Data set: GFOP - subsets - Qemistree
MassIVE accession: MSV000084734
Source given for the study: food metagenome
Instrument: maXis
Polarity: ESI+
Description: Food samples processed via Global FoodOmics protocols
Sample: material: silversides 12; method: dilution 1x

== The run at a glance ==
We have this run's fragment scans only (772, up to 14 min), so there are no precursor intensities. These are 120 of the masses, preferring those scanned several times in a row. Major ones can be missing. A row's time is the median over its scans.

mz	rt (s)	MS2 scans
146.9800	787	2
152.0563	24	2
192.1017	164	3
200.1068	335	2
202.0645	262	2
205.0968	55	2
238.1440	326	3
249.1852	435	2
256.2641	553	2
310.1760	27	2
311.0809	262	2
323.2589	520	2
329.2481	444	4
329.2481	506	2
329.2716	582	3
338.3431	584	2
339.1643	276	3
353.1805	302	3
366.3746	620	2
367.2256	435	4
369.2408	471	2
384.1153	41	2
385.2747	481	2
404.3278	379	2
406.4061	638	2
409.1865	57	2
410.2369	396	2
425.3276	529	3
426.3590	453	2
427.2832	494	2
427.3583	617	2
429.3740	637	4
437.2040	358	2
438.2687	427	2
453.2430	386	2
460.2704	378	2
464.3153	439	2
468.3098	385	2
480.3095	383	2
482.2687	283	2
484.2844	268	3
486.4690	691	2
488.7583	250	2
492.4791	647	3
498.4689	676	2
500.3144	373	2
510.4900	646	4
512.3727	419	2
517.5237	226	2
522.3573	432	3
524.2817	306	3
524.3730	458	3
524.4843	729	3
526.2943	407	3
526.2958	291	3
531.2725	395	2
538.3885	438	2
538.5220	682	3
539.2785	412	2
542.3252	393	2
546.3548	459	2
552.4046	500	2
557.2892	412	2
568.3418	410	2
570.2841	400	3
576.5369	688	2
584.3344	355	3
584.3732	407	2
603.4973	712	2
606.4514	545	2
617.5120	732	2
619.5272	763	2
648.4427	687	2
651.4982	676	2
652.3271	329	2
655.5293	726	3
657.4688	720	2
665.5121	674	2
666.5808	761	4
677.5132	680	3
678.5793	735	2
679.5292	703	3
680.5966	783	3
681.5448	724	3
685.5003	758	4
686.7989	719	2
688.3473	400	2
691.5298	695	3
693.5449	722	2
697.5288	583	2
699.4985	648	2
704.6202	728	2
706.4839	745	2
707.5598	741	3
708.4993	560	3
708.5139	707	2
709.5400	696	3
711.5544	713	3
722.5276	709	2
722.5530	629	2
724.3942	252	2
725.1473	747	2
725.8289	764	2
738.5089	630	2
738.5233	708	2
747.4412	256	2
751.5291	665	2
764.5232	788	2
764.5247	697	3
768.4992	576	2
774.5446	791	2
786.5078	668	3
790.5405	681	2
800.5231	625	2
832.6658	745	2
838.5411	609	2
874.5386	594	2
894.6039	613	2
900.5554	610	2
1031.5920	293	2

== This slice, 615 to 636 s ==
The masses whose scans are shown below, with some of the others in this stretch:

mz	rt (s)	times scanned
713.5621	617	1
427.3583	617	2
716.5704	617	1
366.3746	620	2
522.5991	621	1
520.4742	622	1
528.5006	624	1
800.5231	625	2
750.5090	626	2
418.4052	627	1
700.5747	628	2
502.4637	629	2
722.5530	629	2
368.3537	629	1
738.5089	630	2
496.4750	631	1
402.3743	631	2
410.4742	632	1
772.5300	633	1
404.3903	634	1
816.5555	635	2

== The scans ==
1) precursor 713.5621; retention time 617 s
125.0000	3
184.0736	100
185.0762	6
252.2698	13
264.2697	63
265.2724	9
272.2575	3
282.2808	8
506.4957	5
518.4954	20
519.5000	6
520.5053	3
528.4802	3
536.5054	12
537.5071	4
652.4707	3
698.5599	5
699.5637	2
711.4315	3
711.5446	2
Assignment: Best ion formula, uncertain: C40H78N2O6P+. Confidence 0.68.
Assigned peaks:
- m/z 184.0736 C5H15NO4P+
- m/z 252.2698 C17H34N+
- m/z 264.2697 C18H34N+
- m/z 282.2808 C18H36NO+
- m/z 518.4954 C34H64NO2+ (loss of C6H14NO4P)

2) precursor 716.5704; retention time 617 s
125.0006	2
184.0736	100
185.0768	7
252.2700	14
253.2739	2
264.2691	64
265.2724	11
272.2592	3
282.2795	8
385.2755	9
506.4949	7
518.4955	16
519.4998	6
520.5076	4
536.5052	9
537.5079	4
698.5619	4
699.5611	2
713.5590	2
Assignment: Tentative: HexCer 34:1;O3 (C40H77NO9, [M+H]+). (hexosylceramide).
Assigned peaks:
- m/z 252.2700 C17H34N+
- m/z 264.2691 C18H34N+
- m/z 282.2795 C18H36NO+
- m/z 506.4949 C33H64NO2+

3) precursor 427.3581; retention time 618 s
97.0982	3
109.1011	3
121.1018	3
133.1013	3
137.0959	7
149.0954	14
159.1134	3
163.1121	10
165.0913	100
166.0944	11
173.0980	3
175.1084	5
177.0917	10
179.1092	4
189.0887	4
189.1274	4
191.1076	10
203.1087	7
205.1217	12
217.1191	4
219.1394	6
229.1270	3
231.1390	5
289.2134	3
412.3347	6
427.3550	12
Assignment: Composition C29H47O2+; not identified further. Confidence 0.94. Class: Prenol lipids.
Assigned peaks:
- m/z 137.0959 C9H13O+
- m/z 149.0954 C10H13O+
- m/z 163.1121 C11H15O+
- m/z 165.0913 C10H13O2+
- m/z 177.0917 C11H13O2+
- m/z 191.1076 C12H15O2+
- m/z 205.1217 C13H17O2+
- m/z 231.1390 C15H19O2+ (loss of C14H28)
- m/z 427.3550 C29H47O2+ precursor
Chance of each structure for C29H46O2 [M+H]+:
- CC(C)=CCCC(C)=CCCC(C)CCCC1(C)CCc2c(C)c(O)c(C)c(C)c2O1 (48%)
- something else (52%)

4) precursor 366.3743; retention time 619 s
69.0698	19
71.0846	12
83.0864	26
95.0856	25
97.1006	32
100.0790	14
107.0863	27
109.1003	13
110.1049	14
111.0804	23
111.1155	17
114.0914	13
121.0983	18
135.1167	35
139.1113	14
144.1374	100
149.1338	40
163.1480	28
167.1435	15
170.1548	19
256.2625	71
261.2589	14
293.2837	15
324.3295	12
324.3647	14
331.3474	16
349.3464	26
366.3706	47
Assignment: Likely the lipid FA 24:1 amide (C24H47NO, [M+H]+). Confidence 0.79.
Assigned peaks:
- m/z 69.0698 C5H9+
- m/z 71.0846 C5H11+
- m/z 83.0864 C6H11+
- m/z 95.0856 C7H11+
- m/z 97.1006 C7H13+
- m/z 107.0863 C8H11+
- m/z 109.1003 C8H13+
- m/z 111.0804 C7H11O+
- m/z 111.1155 C8H15+
- m/z 114.0914 C6H12NO+
- m/z 135.1167 C10H15+
- m/z 139.1113 C9H15O+
- m/z 144.1374 C8H18NO+
- m/z 163.1480 C12H19+
- m/z 167.1435 C11H19O+ (loss of C13H29N)
- m/z 170.1548 C10H20NO+ (loss of C14H28)
- m/z 256.2625 C16H34NO+ (loss of C8H14)
- m/z 293.2837 C20H37O+ (loss of C4H11N)
- m/z 349.3464 C24H45O+ (loss of NH3)
- m/z 366.3706 C24H48NO+ precursor

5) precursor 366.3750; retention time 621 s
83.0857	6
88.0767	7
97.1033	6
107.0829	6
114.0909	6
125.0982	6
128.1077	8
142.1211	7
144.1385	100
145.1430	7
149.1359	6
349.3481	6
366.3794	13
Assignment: Composition C24H48NO+; not identified further. Confidence 0.95.
Assigned peaks:
- m/z 83.0857 C6H11+
- m/z 88.0767 C4H10NO+
- m/z 114.0909 C6H12NO+
- m/z 128.1077 C7H14NO+
- m/z 144.1385 C8H18NO+
- m/z 349.3481 C24H45O+ (loss of NH3)

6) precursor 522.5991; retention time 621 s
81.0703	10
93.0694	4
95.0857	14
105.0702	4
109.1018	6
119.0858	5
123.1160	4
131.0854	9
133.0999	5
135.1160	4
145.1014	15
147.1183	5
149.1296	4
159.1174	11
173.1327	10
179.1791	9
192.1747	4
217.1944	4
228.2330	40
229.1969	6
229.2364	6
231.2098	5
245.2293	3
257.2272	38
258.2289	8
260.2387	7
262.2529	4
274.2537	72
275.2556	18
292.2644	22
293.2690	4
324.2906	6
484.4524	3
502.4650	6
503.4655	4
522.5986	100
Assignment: Best ion formula, uncertain: C36H76N+.

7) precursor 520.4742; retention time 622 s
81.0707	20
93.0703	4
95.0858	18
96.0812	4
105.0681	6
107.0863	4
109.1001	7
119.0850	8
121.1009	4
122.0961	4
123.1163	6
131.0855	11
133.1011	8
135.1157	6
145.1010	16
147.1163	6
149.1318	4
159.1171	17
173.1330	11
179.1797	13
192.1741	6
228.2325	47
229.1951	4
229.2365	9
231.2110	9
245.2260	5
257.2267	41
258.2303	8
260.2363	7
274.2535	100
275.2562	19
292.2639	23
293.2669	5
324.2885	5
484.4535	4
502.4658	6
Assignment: Likely formula C33H61NO3 ([M+H]+, ion C33H62NO3+). Confidence 0.96.
Assigned peaks:
- m/z 81.0707 C6H9+
- m/z 95.0858 C7H11+
- m/z 96.0812 C6H10N+
- m/z 109.1001 C8H13+
- m/z 119.0850 C9H11+
- m/z 121.1009 C9H13+
- m/z 123.1163 C9H15+
- m/z 131.0855 C10H11+
- m/z 133.1011 C10H13+
- m/z 135.1157 C10H15+
- m/z 145.1010 C11H13+
- m/z 147.1163 C11H15+
- m/z 149.1318 C11H17+
- m/z 159.1171 C12H15+
- m/z 173.1330 C13H17+
- m/z 179.1797 C13H23+
- m/z 192.1741 C13H22N+
- m/z 228.2325 C14H30NO+
- m/z 231.2110 C17H27+
- m/z 245.2260 C18H29+
- m/z 257.2267 C19H29+
- m/z 260.2363 C18H30N+
- m/z 274.2535 C19H32N+
- m/z 292.2639 C19H34NO+
- m/z 324.2885 C20H38NO2+ (loss of C13H24O)
- m/z 484.4535 C33H58NO+ (loss of 2 H2O)

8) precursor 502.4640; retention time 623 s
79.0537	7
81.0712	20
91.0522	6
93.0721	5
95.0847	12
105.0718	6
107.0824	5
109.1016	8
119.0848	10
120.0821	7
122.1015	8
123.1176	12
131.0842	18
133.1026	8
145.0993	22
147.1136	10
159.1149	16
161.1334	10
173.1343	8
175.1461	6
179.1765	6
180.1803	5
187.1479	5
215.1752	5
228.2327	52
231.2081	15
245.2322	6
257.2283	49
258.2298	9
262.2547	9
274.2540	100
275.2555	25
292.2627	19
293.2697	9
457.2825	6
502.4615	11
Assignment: Composition C33H60NO2+; not identified further. This ion alone may not settle the call. Confidence 0.92.
Assigned peaks:
- m/z 79.0537 C6H7+
- m/z 95.0847 C7H11+
- m/z 109.1016 C8H13+
- m/z 119.0848 C9H11+
- m/z 123.1176 C9H15+
- m/z 161.1334 C12H17+
- m/z 187.1479 C14H19+
- m/z 228.2327 C14H30NO+
- m/z 274.2540 C19H32N+
- m/z 292.2627 C19H34NO+
- m/z 502.4615 C33H60NO2+ precursor

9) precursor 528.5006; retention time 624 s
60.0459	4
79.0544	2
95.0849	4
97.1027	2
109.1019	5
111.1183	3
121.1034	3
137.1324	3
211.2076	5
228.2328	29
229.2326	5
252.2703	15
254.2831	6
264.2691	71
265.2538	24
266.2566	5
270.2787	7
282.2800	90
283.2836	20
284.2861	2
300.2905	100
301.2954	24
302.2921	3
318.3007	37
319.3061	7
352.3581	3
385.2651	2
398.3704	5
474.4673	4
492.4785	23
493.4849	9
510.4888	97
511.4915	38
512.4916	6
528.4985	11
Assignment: Tentatively the lipid Cer 32:0;O3 (C32H65NO4, [M+H]+). Confidence 0.68.
Assigned peaks:
- m/z 95.0849 C7H11+
- m/z 109.1019 C8H13+
- m/z 228.2328 C14H30NO+
- m/z 254.2831 C17H36N+
- m/z 264.2691 C18H34N+
- m/z 265.2538 C18H33O+
- m/z 270.2787 C17H36NO+
- m/z 282.2800 C18H36NO+
- m/z 300.2905 C18H38NO2+
- m/z 318.3007 C18H40NO3+
- m/z 492.4785 C32H62NO2+ (loss of 2 H2O)
- m/z 510.4888 C32H64NO3+ (loss of H2O)
- m/z 528.4985 C32H66NO4+ precursor

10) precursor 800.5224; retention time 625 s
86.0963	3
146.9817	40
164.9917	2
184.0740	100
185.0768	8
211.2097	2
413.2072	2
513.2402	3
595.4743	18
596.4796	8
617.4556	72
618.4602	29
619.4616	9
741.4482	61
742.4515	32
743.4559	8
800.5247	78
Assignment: Composition C44H76NNaO8P+; not identified further. Confidence 0.98. Class: Glycerophospholipids.
Assigned peaks:
- m/z 146.9817 C2H5NaO4P+
- m/z 741.4482 C41H67NaO8P+ (loss of C3H9N)
- m/z 742.4515 C41H68NaO8P+•
- m/z 800.5247 C44H76NNaO8P+ precursor

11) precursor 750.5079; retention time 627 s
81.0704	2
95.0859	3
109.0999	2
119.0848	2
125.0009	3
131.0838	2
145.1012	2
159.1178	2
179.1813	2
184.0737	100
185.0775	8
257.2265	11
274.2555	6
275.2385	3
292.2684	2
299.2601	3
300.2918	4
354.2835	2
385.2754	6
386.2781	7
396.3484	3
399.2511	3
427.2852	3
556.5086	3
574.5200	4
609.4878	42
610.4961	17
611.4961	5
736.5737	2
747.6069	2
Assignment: Composition C42H73NO8P+; not identified further. Confidence 0.99. Class: Glycerophospholipids.
Assigned peaks:
- m/z 184.0737 C5H15NO4P+
- m/z 257.2265 C19H29+
- m/z 574.5200 C37H68NO3+ (loss of C5H5O5P)
- m/z 609.4878 C40H65O4+ (loss of C2H8NO4P)
- m/z 610.4961 C36H69NO4P+ (loss of C6H4O4)

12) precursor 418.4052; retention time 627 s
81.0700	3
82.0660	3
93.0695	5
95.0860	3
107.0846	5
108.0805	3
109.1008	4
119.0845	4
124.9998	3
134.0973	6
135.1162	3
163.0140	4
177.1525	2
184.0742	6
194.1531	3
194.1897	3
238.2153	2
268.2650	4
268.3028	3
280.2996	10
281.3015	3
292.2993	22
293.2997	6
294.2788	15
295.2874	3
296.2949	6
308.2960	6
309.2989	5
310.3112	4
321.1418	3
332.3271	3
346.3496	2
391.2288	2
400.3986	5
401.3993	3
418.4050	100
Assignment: Best ion formula, uncertain: C28H52NO+. Confidence 0.79.
Assigned peaks:
- m/z 81.0700 C6H9+
- m/z 82.0660 C5H8N+
- m/z 93.0695 C7H9+
- m/z 95.0860 C7H11+
- m/z 107.0846 C8H11+
- m/z 108.0805 C7H10N+
- m/z 109.1008 C8H13+
- m/z 119.0845 C9H11+
- m/z 134.0973 C9H12N+
- m/z 135.1162 C10H15+
- m/z 194.1531 C12H20NO+
- m/z 194.1897 C13H24N+
- m/z 238.2153 C15H28NO+ (loss of C13H24)
- m/z 268.2650 C17H34NO+ (loss of C11H18)
- m/z 280.2996 C19H38N+ (loss of C9H14O)
- m/z 292.2993 C20H38N+ (loss of C8H14O)
- m/z 294.2788 C19H36NO+ (loss of C9H16)
- m/z 296.2949 C19H38NO+ (loss of C9H14)
- m/z 308.2960 C20H38NO+ (loss of C8H14)
- m/z 310.3112 C20H40NO+ (loss of C8H12)
- m/z 401.3993 C28H51N+•
- m/z 418.4050 C28H52NO+ precursor

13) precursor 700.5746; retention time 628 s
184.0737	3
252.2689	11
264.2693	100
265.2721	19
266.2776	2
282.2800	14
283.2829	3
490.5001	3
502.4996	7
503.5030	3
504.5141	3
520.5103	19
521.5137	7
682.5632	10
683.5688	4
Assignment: HexCer 18:1;O2/16:0, C40H77NO8, [M+H]+; hexosylceramide by its class-specific fragments.
Assigned peaks:
- m/z 252.2689 C17H34N+
- m/z 264.2693 C18H34N+
- m/z 282.2800 C18H36NO+
- m/z 502.4996 C34H64NO+ (loss of C6H14O7)
- m/z 520.5103 C34H66NO2+ (loss of C6H12O6)
- m/z 682.5632 C40H76NO7+ (loss of H2O)

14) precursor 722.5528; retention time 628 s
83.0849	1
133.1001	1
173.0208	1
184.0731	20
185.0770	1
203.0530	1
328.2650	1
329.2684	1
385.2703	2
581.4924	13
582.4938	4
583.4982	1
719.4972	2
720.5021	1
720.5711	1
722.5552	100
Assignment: Elutes with scan 13, and together they fit one molecule, C40H77NO8, as [M+H]+ there and [M+Na]+ here. Without that clue: Candidate ion formulas, none certain: C40H77NNaO8+, score 0.09.

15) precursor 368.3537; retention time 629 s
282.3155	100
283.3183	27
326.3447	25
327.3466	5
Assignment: Composition C23H46NO2+; not identified further. Confidence 0.99.
Assigned peaks:
- m/z 282.3155 C19H40N+ (loss of C4H6O2)

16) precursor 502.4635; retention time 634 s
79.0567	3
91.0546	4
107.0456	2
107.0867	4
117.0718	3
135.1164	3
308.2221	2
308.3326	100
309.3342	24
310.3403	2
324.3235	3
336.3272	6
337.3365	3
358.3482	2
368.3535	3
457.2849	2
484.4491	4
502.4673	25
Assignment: Best ion formula, uncertain: C33H60NO2+. Confidence 0.51.
Assigned peaks:
- m/z 308.3326 C21H42N+ (loss of C12H18O2)
- m/z 336.3272 C22H42NO+ (loss of C11H18O)
- m/z 484.4491 C33H58NO+ (loss of H2O)

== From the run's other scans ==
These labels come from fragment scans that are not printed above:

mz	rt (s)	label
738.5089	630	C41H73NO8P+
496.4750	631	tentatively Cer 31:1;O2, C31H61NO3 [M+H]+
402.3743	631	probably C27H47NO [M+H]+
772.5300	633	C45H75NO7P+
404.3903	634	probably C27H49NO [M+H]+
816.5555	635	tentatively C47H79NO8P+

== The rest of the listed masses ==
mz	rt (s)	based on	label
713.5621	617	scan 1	tentatively C40H78N2O6P+
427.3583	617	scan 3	C29H47O2+
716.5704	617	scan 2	tentatively HexCer 34:1;O3 or an isomer, C40H77NO9 [M+H]+
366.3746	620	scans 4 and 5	likely FA 24:1 amide, C24H47NO [M+H]+, usually a lab contaminant
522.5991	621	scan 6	tentatively C36H76N+
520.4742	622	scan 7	probably C33H61NO3 [M+H]+
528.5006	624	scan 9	tentatively Cer 32:0;O3, C32H65NO4 [M+H]+
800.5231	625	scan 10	C44H76NNaO8P+
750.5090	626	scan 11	C42H73NO8P+
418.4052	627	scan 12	tentatively C28H52NO+
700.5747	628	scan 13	HexCer 18:1;O2/16:0, C40H77NO8 [M+H]+
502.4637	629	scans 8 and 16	probably C33H60NO2+
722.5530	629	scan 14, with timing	probably [M+Na]+ of the molecule that gives 700.5747 (HexCer 18:1;O2/16:0)
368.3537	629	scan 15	C23H46NO2+
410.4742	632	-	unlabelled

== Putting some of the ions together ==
- At 628 s, 2 masses probably come from one molecule, HexCer 18:1;O2/16:0 (C40H77NO8): 700.5747 [M+H]+ and 722.5530 [M+Na]+.